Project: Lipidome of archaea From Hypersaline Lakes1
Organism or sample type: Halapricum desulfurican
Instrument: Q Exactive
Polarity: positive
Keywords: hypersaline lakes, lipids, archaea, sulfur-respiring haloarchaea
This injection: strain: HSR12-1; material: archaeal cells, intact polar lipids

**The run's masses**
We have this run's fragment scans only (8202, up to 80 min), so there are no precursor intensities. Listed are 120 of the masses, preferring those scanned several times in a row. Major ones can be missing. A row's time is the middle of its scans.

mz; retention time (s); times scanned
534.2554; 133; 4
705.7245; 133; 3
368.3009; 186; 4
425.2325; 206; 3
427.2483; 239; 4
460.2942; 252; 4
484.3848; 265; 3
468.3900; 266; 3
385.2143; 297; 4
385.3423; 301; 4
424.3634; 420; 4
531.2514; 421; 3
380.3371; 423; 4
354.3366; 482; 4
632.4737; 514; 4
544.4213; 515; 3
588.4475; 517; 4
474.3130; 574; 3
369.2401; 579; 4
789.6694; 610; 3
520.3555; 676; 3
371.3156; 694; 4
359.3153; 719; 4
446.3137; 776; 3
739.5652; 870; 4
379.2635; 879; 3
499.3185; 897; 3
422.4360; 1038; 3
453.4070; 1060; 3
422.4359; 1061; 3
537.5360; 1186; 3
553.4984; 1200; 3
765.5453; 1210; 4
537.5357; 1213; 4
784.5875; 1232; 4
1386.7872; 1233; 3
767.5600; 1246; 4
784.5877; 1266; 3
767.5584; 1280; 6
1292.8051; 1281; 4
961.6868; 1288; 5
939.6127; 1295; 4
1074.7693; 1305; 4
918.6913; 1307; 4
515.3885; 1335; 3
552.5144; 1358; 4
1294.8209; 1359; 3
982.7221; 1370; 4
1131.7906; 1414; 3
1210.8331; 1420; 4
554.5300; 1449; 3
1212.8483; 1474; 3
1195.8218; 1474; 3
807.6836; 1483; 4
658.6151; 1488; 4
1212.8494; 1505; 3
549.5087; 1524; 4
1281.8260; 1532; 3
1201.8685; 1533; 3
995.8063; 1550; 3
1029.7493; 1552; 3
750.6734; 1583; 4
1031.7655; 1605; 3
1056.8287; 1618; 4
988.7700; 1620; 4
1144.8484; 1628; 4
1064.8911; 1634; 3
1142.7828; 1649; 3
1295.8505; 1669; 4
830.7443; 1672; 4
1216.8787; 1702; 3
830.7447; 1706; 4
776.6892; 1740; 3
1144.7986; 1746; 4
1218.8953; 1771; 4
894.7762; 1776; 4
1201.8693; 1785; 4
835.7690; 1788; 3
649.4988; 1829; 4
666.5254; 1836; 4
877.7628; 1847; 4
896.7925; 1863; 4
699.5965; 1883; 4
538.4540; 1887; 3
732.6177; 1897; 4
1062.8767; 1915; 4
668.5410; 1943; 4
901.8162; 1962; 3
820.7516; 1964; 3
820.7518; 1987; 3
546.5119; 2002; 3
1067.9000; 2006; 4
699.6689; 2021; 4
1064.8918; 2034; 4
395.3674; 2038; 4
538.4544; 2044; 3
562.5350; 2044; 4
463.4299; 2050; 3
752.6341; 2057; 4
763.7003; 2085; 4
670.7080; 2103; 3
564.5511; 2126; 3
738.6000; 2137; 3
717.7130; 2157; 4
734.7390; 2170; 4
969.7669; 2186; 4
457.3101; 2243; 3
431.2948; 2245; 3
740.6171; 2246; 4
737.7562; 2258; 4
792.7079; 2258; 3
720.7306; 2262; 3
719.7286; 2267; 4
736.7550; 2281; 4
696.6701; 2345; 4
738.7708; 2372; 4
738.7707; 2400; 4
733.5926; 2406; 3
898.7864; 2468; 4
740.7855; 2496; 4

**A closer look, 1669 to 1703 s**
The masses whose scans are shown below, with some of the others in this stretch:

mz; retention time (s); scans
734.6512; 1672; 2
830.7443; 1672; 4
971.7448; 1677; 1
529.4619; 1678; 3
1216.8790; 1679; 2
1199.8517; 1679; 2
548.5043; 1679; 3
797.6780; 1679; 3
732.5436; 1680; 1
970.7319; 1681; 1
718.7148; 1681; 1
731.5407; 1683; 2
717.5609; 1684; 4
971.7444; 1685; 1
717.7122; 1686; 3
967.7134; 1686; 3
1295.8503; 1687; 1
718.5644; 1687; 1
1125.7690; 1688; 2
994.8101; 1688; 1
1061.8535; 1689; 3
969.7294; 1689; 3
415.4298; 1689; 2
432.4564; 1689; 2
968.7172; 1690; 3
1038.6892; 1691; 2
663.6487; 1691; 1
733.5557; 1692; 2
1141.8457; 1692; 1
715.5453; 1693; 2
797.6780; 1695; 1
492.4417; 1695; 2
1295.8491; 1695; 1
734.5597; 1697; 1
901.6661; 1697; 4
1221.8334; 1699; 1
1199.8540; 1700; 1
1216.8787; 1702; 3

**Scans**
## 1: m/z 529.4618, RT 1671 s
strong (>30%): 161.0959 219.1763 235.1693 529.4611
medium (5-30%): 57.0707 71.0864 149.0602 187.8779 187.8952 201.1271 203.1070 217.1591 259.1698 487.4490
Tentative composition C35H61O3+. (p = 0.61).
Peak formulas, by exact mass: 57.0707 C4H9+ | 71.0864 C5H11+ | 149.0602 C9H9O2+ | 161.0959 C11H13O+ | 203.1070 C13H15O2+ | 217.1591 C15H21O+ | 219.1763 C15H23O+ | 259.1698 C17H23O2+ | 529.4611 C35H61O3+ precursor

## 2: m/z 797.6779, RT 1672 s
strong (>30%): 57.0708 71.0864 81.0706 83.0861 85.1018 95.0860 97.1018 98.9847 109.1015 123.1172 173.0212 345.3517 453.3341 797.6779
Low-mass fragments fit 123.1172 C9H15+, 109.1015 C8H13+, 97.1018 C7H13+, 95.0860 C7H11+, 85.1018 C6H13+, 83.0861 C6H11+, 81.0706 C6H9+, 71.0864 C5H11+.

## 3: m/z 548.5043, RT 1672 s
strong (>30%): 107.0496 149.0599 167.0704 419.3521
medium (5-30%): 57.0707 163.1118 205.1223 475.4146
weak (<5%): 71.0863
Likely Irganox 1076, CCCCCCCCCCCCCCCCCCOC(=O)CCc1cc(C(C)(C)C)c(O)c(C(C)(C)C)c1 or a close isomer (C35H62O3, [M+NH4]+). (p = 0.73).
Peak formulas, by exact mass: 57.0707 C4H9+ | 71.0863 C5H11+ | 107.0496 C7H7O+ | 149.0599 C9H9O2+ | 163.1118 C11H15O+ | 167.0704 C9H11O3+

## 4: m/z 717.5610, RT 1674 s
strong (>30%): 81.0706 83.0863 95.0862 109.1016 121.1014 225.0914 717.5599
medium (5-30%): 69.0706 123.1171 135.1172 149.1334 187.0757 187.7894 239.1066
C51H73O2+; most likely C51H72O2 as [M+H]+. No structure assigned. (p = 0.80). Class: Prenol lipids.
Peak formulas, by exact mass: 69.0706 C5H9+ | 81.0706 C6H9+ | 83.0863 C6H11+ | 95.0862 C7H11+ | 109.1016 C8H13+ | 121.1014 C9H13+ | 123.1171 C9H15+ | 135.1172 C10H15+ | 149.1334 C11H17+ | 187.0757 C12H11O2+ | 225.0914 C15H13O2+ | 717.5599 C51H73O2+ precursor
Candidates for C51H72O2 [M+H]+, with the chance of each: MK-8, CC(C)=CCCC(C)=CCCC(C)=CCCC(C)=CCCC(C)=CCCC(C)=CCCC(C)=CCCC(C)=CCC1=C(C)C(=O)c2ccccc2C1=O 0.10 | CCC(C)=CCCC(C)=CCCC(C)=CCCC(C)=CCCC(C)=CCCC(C)=CCCC(C)=CCCC(C)=CCC1=CC(=O)c2ccccc2C1=O 0.10 | other 0.80

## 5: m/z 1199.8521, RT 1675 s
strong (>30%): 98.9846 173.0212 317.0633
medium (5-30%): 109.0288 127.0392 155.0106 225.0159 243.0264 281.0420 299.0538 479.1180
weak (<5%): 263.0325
Low-mass fragments fit 127.0392 C6H7O3+, 109.0288 C6H5O2+.

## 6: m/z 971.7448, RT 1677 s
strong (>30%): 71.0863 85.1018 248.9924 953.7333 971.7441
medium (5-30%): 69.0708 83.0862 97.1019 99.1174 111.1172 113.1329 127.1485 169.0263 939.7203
Losses from the precursor: CH4O to 939.7203. Low-mass fragments fit 127.1485 C9H19+, 113.1329 C8H17+, 111.1172 C8H15+, 99.1174 C7H15+, 97.1019 C7H13+, 85.1018 C6H13+, 83.0862 C6H11+, 71.0863 C5H11+.

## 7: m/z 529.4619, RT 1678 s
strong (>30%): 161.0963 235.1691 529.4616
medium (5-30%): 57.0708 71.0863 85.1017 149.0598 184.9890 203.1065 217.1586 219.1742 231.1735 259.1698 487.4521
Tentative composition C35H61O3+. (p = 0.61).
Peak formulas, by exact mass: 57.0708 C4H9+ | 71.0863 C5H11+ | 85.1017 C6H13+ | 149.0598 C9H9O2+ | 161.0963 C11H13O+ | 259.1698 C17H23O2+ | 487.4521 C33H59O2+ | 529.4616 C35H61O3+ precursor

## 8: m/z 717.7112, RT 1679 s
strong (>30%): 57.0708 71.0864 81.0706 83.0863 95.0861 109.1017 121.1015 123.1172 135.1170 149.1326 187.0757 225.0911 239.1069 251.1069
Candidate ion formulas, none certain: C48H93O3+ 0.24. Low-mass fragments fit 135.1170 C10H15+, 123.1172 C9H15+, 121.1015 C9H13+, 109.1017 C8H13+, 95.0861 C7H11+, 83.0863 C6H11+, 81.0706 C6H9+, 71.0864 C5H11+.

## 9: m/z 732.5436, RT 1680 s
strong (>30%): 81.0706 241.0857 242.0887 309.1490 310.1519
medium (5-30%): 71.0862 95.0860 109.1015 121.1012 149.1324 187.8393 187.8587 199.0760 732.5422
Low-mass fragments fit 109.1015 C8H13+, 95.0860 C7H11+, 81.0706 C6H9+, 71.0862 C5H11+.

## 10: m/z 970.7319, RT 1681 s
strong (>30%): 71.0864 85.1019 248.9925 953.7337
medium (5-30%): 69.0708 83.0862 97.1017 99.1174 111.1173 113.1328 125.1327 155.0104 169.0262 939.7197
Low-mass fragments fit 125.1327 C9H17+, 113.1328 C8H17+, 111.1173 C8H15+, 99.1174 C7H15+, 97.1017 C7H13+, 85.1019 C6H13+, 83.0862 C6H11+.

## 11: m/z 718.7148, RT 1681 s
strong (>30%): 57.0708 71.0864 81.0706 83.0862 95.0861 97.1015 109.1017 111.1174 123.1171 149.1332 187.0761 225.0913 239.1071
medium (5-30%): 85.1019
Low-mass fragments fit 149.1332 C11H17+, 123.1171 C9H15+, 111.1174 C8H15+, 109.1017 C8H13+, 97.1015 C7H13+, 95.0861 C7H11+, 85.1019 C6H13+, 83.0862 C6H11+, 81.0706 C6H9+.

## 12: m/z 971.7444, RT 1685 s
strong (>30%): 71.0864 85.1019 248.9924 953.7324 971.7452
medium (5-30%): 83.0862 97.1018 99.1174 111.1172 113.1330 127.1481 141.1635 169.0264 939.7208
Losses from the precursor: CH4O to 939.7208. Low-mass fragments fit 113.1330 C8H17+, 111.1172 C8H15+, 99.1174 C7H15+, 97.1018 C7H13+, 85.1019 C6H13+, 83.0862 C6H11+.

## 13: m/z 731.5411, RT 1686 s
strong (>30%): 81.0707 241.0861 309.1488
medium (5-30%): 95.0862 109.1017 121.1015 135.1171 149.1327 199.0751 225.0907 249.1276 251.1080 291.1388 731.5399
Low-mass fragments fit 149.1327 C11H17+, 135.1171 C10H15+, 121.1015 C9H13+, 109.1017 C8H13+, 95.0862 C7H11+, 81.0707 C6H9+.

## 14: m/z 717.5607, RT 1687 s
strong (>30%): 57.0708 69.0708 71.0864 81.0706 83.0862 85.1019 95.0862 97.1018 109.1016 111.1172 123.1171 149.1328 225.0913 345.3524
The ion is C51H73O2+. This scan alone may not settle the call. (p = 0.92).
Peak formulas, by exact mass: 57.0708 C4H9+ | 69.0708 C5H9+ | 71.0864 C5H11+ | 81.0706 C6H9+ | 83.0862 C6H11+ | 85.1019 C6H13+ | 95.0862 C7H11+ | 97.1018 C7H13+ | 109.1016 C8H13+ | 111.1172 C8H15+ | 123.1171 C9H15+ | 149.1328 C11H17+ | 225.0913 C15H13O2+ | 345.3524 C25H45+

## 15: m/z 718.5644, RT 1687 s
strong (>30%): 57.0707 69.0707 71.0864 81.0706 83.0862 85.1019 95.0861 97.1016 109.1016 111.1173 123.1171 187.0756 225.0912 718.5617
Low-mass fragments fit 123.1171 C9H15+, 111.1173 C8H15+, 109.1016 C8H13+, 97.1016 C7H13+, 95.0861 C7H11+, 85.1019 C6H13+, 83.0862 C6H11+, 81.0706 C6H9+, 69.0707 C5H9+.

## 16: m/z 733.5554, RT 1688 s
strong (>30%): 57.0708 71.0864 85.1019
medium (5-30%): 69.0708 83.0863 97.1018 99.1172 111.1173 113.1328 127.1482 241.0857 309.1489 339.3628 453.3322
Low-mass fragments fit 113.1328 C8H17+, 111.1173 C8H15+, 99.1172 C7H15+, 97.1018 C7H13+, 85.1019 C6H13+, 83.0863 C6H11+.

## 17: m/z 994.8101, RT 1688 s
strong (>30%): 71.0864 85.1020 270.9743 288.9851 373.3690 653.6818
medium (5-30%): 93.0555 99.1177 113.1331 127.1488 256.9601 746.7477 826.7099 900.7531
Tentative composition C55H112NO13+. (p = 0.52).
Peak formulas, by exact mass: 71.0864 C5H11+ | 85.1020 C6H13+ | 93.0555 C3H9O3+ | 99.1177 C7H15+ | 113.1331 C8H17+ | 127.1488 C9H19+ | 373.3690 C23H49O3+ | 653.6818 C43H89O3+ | 900.7531 C52H102NO10+
Candidates for C55H108O13 [M+NH4]+, with the chance of each: CC(C)CCCC(C)CCCC(C)CCCC(C)CCOCC(COC1OC(COC2OC(CO)C(O)C(O)C2O)C(O)C(O)C1O)OCCC(C)CCCC(C)CCCC(C)CCCC(C)C 0.18 | CC(C)CCCC(C)CCCC(C)CCCC(C)CCOCC(COC1OC(CO)C(OC2OC(CO)C(O)C(O)C2O)C(O)C1O)OCCC(C)CCCC(C)CCCC(C)CCCC(C)C 0.05 | CC(C)CCCC(C)CCCC(C)CCCC(C)CCOCC(COCCC(C)CCCC(C)CCCC(C)CCCC(C)C)OC1OC(CO)C(OC2OC(CO)C(O)C(O)C2O)C(O)C1O 0.04 | CC(C)CCCC(C)CCCC(C)CCCC(C)CCOCC(COC1OC(C(O)COC2OC(C(O)CO)C(O)C2O)C(O)C1O)OCCC(C)CCCC(C)CCCC(C)CCCC(C)C 0.03 | other 0.70

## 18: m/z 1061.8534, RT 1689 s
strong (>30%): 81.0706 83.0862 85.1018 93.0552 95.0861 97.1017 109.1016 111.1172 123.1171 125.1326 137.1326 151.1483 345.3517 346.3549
Low-mass fragments fit 125.1326 C9H17+, 123.1171 C9H15+, 111.1172 C8H15+, 109.1016 C8H13+, 97.1017 C7H13+, 95.0861 C7H11+, 93.0552 C3H9O3+, 85.1018 C6H13+, 83.0862 C6H11+, 81.0706 C6H9+.

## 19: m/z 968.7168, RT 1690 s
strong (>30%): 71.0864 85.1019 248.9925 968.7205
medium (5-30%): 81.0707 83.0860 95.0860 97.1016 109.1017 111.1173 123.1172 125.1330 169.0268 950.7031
Low-mass fragments fit 125.1330 C9H17+, 123.1172 C9H15+, 111.1173 C8H15+, 109.1017 C8H13+, 97.1016 C7H13+, 95.0860 C7H11+, 85.1019 C6H13+, 83.0860 C6H11+, 81.0707 C6H9+, 71.0864 C5H11+.

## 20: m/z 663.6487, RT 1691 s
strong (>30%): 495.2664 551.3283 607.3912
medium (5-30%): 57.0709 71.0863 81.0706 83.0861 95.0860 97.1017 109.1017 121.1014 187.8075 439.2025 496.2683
Low-mass fragments fit 121.1014 C9H13+, 109.1017 C8H13+, 97.1017 C7H13+, 95.0860 C7H11+, 83.0861 C6H11+, 81.0706 C6H9+, 71.0863 C5H11+.

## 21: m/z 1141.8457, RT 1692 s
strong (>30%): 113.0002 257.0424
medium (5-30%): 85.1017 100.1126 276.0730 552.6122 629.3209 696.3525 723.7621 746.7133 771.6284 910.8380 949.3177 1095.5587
Low-mass fragments fit 100.1126 C6H14N+, 85.1017 C6H13+.

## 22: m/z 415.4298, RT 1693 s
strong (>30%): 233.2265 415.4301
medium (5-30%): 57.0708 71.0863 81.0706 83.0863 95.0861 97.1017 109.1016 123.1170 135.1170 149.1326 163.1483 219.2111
Tentative composition C30H55+. (p = 0.78).
Peak formulas, by exact mass: 57.0708 C4H9+ | 71.0863 C5H11+ | 81.0706 C6H9+ | 83.0863 C6H11+ | 95.0861 C7H11+ | 97.1017 C7H13+ | 109.1016 C8H13+ | 123.1170 C9H15+ | 135.1170 C10H15+ | 149.1326 C11H17+ | 163.1483 C12H19+ | 219.2111 C16H27+ | 415.4301 C30H55+ precursor

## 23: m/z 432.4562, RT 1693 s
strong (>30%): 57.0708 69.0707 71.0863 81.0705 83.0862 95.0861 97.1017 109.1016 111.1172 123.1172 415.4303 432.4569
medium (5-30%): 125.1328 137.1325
Tentative composition C30H58N+. Another ion of the same compound would help confirm this. (p = 0.61).
Peak formulas, by exact mass: 57.0708 C4H9+ | 69.0707 C5H9+ | 71.0863 C5H11+ | 81.0705 C6H9+ | 83.0862 C6H11+ | 95.0861 C7H11+ | 97.1017 C7H13+ | 109.1016 C8H13+ | 111.1172 C8H15+ | 123.1172 C9H15+ | 125.1328 C9H17+ | 137.1325 C10H17+ | 432.4569 C30H58N+ precursor

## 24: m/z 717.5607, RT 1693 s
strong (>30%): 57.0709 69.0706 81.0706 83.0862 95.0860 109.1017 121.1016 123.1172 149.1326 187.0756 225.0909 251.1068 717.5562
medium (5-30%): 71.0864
The ion is C51H73O2+. This scan alone may not settle the call. (p = 0.91).
Peak formulas, by exact mass: 57.0709 C4H9+ | 69.0706 C5H9+ | 71.0864 C5H11+ | 81.0706 C6H9+ | 83.0862 C6H11+ | 95.0860 C7H11+ | 109.1017 C8H13+ | 121.1016 C9H13+ | 123.1172 C9H15+ | 149.1326 C11H17+ | 187.0756 C12H11O2+ | 717.5562 C51H73O2+ precursor

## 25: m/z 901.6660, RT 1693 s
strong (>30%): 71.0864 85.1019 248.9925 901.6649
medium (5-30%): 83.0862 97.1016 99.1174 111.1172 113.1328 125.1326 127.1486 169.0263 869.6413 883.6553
Tentatively PGP-Me, COP(=O)(O)OCC(O)COP(=O)(O)OCC(COCCC(C)CCCC(C)CCCC(C)CCCC(C)C)OCCC(C)CCCC(C)CCCC(C)CCCC(C)C or a related isomer (C47H98O11P2, [M+H]+). (p = 0.54).
Peak formulas, by exact mass: 71.0864 C5H11+ | 83.0862 C6H11+ | 85.1019 C6H13+ | 97.1016 C7H13+ | 99.1174 C7H15+ | 111.1172 C8H15+ | 113.1328 C8H17+ | 125.1326 C9H17+ | 127.1486 C9H19+ | 169.0263 C4H10O5P+ | 869.6413 C46H95O10P2+ | 901.6649 C47H99O11P2+ precursor

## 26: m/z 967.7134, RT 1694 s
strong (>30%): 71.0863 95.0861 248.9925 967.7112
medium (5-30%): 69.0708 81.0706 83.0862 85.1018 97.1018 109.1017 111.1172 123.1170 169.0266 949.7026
Low-mass fragments fit 123.1170 C9H15+, 111.1172 C8H15+, 109.1017 C8H13+, 97.1018 C7H13+, 95.0861 C7H11+, 85.1018 C6H13+, 83.0862 C6H11+, 81.0706 C6H9+, 71.0863 C5H11+.

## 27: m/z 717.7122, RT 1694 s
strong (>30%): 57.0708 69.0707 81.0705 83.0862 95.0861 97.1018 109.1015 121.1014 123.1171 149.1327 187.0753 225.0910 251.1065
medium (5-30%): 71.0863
Low-mass fragments fit 123.1171 C9H15+, 121.1014 C9H13+, 109.1015 C8H13+, 97.1018 C7H13+, 95.0861 C7H11+, 83.0862 C6H11+, 81.0705 C6H9+, 71.0863 C5H11+.

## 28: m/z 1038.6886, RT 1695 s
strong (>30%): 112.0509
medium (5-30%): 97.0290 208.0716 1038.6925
Tentatively CDP-2,3-bis-O-(phytanyl)-glycerol, CC(C)CCCC(C)CCCC(C)CCCC(C)CCOCC(COP(=O)(O)OP(=O)(O)OCC1OC(n2ccc(N)nc2=O)C(O)C1O)OCCC(C)CCCC(C)CCCC(C)CCCC(C)C or a related isomer (C52H101N3O13P2, [M+H]+). (p = 0.51).
Peak formulas, by exact mass: 97.0290 C5H5O2+ | 112.0509 C4H6N3O+ | 1038.6925 C52H102N3O13P2+ precursor
Candidates for C52H101N3O13P2 [M+H]+, with the chance of each: CDP-2,3-bis-O-(phytanyl)-glycerol, CC(C)CCCC(C)CCCC(C)CCCC(C)CCOCC(COP(=O)(O)OP(=O)(O)OCC1OC(n2ccc(N)nc2=O)C(O)C1O)OCCC(C)CCCC(C)CCCC(C)CCCC(C)C 0.36 | other 0.64

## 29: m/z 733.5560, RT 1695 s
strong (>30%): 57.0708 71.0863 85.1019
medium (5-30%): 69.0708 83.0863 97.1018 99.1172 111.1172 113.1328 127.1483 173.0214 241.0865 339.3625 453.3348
Tentative composition C51H73O3+. Another ion of the same compound would help confirm this. (p = 0.87).
Peak formulas, by exact mass: 57.0708 C4H9+ | 69.0708 C5H9+ | 71.0863 C5H11+ | 83.0863 C6H11+ | 85.1019 C6H13+ | 97.1018 C7H13+ | 99.1172 C7H15+ | 111.1172 C8H15+ | 113.1328 C8H17+ | 127.1483 C9H19+ | 241.0865 C15H13O3+

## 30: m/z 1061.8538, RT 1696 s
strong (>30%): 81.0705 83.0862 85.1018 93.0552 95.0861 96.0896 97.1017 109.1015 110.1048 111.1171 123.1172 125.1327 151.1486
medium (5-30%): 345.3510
Low-mass fragments fit 151.1486 C11H19+, 125.1327 C9H17+, 123.1172 C9H15+, 111.1171 C8H15+, 109.1015 C8H13+, 97.1017 C7H13+, 95.0861 C7H11+, 93.0552 C3H9O3+, 85.1018 C6H13+, 83.0862 C6H11+, 81.0705 C6H9+.

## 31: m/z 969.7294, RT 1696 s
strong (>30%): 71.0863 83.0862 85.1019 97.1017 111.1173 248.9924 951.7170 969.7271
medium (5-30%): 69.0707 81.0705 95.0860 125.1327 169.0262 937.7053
Losses from the precursor: CH4O to 937.7053. Low-mass fragments fit 125.1327 C9H17+, 111.1173 C8H15+, 97.1017 C7H13+, 95.0860 C7H11+, 85.1019 C6H13+, 83.0862 C6H11+, 81.0705 C6H9+, 71.0863 C5H11+.

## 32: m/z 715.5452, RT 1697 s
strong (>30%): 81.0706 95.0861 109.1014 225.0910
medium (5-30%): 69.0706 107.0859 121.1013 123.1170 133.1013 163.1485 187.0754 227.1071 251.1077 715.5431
Tentative composition C51H71O2+. (p = 0.63).
Peak formulas, by exact mass: 69.0706 C5H9+ | 81.0706 C6H9+ | 95.0861 C7H11+ | 107.0859 C8H11+ | 109.1014 C8H13+ | 121.1013 C9H13+ | 123.1170 C9H15+ | 133.1013 C10H13+ | 163.1485 C12H19+ | 187.0754 C12H11O2+ | 227.1071 C15H15O2+ | 251.1077 C17H15O2+ | 715.5431 C51H71O2+ precursor

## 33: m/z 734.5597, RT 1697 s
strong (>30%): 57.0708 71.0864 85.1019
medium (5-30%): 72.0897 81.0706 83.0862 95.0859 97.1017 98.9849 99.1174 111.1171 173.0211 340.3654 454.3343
Low-mass fragments fit 111.1171 C8H15+, 99.1174 C7H15+, 97.1017 C7H13+, 95.0859 C7H11+, 85.1019 C6H13+, 83.0862 C6H11+, 81.0706 C6H9+.

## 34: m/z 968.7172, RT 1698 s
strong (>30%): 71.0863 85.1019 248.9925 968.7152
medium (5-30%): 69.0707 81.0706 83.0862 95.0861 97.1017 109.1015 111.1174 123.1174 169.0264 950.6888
Low-mass fragments fit 123.1174 C9H15+, 111.1174 C8H15+, 109.1015 C8H13+, 97.1017 C7H13+, 95.0861 C7H11+, 85.1019 C6H13+, 83.0862 C6H11+, 81.0706 C6H9+, 71.0863 C5H11+.

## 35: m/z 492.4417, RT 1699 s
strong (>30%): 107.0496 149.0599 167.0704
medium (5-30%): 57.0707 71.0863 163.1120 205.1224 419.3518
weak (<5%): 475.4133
Tentatively octadecyl 3-(3-tert-butyl-4-hydroxyphenyl)propanoate, CCCCCCCCCCCCCCCCCCOC(=O)CCc1ccc(O)c(C(C)(C)C)c1 or a related isomer (C31H54O3, [M+NH4]+). (p = 0.52).
Peak formulas, by exact mass: 57.0707 C4H9+ | 71.0863 C5H11+ | 107.0496 C7H7O+ | 149.0599 C9H9O2+ | 163.1120 C11H15O+ | 167.0704 C9H11O3+ | 205.1224 C13H17O2+
Candidates for C31H54O3 [M+NH4]+, with the chance of each: octadecyl 3-(3-tert-butyl-4-hydroxyphenyl)propanoate, CCCCCCCCCCCCCCCCCCOC(=O)CCc1ccc(O)c(C(C)(C)C)c1 0.41 | tetradecyl 3-(3,5-ditert-butyl-4-hydroxyphenyl)propanoate, CCCCCCCCCCCCCCOC(=O)CCc1cc(C(C)(C)C)c(O)c(C(C)(C)C)c1 0.04 | other 0.55

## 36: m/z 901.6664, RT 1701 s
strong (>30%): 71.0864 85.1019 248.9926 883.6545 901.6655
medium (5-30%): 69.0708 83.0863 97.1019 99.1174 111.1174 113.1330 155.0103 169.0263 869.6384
Tentatively PGP-Me, COP(=O)(O)OCC(O)COP(=O)(O)OCC(COCCC(C)CCCC(C)CCCC(C)CCCC(C)C)OCCC(C)CCCC(C)CCCC(C)CCCC(C)C or a related isomer (C47H98O11P2, [M+H]+). (p = 0.54).
Peak formulas, by exact mass: 69.0708 C5H9+ | 71.0864 C5H11+ | 83.0863 C6H11+ | 85.1019 C6H13+ | 97.1019 C7H13+ | 99.1174 C7H15+ | 111.1174 C8H15+ | 113.1330 C8H17+ | 155.0103 C3H8O5P+ | 169.0263 C4H10O5P+ | 248.9926 C4H11O8P2+ | 901.6655 C47H99O11P2+ precursor

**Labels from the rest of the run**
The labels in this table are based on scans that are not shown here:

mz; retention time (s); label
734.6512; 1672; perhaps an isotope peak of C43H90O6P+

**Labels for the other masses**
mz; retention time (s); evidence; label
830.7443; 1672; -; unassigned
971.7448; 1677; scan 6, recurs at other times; unassigned (perhaps background, or a peak's tail)
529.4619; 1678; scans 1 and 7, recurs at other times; tentatively C35H61O3+ (perhaps background, or a peak's tail)
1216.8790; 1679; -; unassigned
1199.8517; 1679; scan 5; unassigned
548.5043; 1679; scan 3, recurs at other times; likely Irganox 1076 or an isomer, C35H62O3 [M+NH4]+, usually a lab contaminant (perhaps background, or a peak's tail)
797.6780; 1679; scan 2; unassigned
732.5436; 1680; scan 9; unassigned
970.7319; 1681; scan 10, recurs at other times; unassigned (perhaps background, or a peak's tail)
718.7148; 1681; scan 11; unassigned
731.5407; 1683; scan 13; unassigned
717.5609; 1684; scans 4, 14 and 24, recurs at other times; probably C51H72O2 [M+H]+ (perhaps background, or a peak's tail)
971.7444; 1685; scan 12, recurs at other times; unassigned (perhaps background, or a peak's tail)
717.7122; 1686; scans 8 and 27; unassigned
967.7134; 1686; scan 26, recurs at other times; unassigned (perhaps background, or a peak's tail)
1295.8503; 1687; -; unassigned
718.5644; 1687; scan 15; unassigned
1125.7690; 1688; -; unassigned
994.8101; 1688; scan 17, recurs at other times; tentatively C55H112NO13+ (perhaps background, or a peak's tail)
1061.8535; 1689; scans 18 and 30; unassigned
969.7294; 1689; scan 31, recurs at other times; unassigned (perhaps background, or a peak's tail)
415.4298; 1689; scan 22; tentatively C30H55+
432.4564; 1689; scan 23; tentatively C30H58N+
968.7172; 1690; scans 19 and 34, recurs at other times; unassigned (perhaps background, or a peak's tail)
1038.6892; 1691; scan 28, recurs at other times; tentatively CDP-2,3-bis-O-(phytanyl)-glycerol or an isomer, C52H101N3O13P2 [M+H]+ (perhaps background, or a peak's tail)
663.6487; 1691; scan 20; unassigned
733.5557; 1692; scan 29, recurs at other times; tentatively C51H73O3+ (perhaps background, or a peak's tail)
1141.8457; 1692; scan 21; unassigned
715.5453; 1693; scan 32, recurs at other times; tentatively C51H71O2+ (perhaps background, or a peak's tail)
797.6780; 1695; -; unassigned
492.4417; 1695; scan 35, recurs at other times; tentatively octadecyl 3-(3-tert-butyl-4-hydroxyphenyl)propanoate or an isomer, C31H54O3 [M+NH4]+, usually a lab contaminant (perhaps background, or a peak's tail)
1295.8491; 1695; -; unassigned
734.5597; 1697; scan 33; unassigned
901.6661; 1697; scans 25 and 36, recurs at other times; tentatively PGP-Me or an isomer, C47H98O11P2 [M+H]+ (perhaps background, or a peak's tail)
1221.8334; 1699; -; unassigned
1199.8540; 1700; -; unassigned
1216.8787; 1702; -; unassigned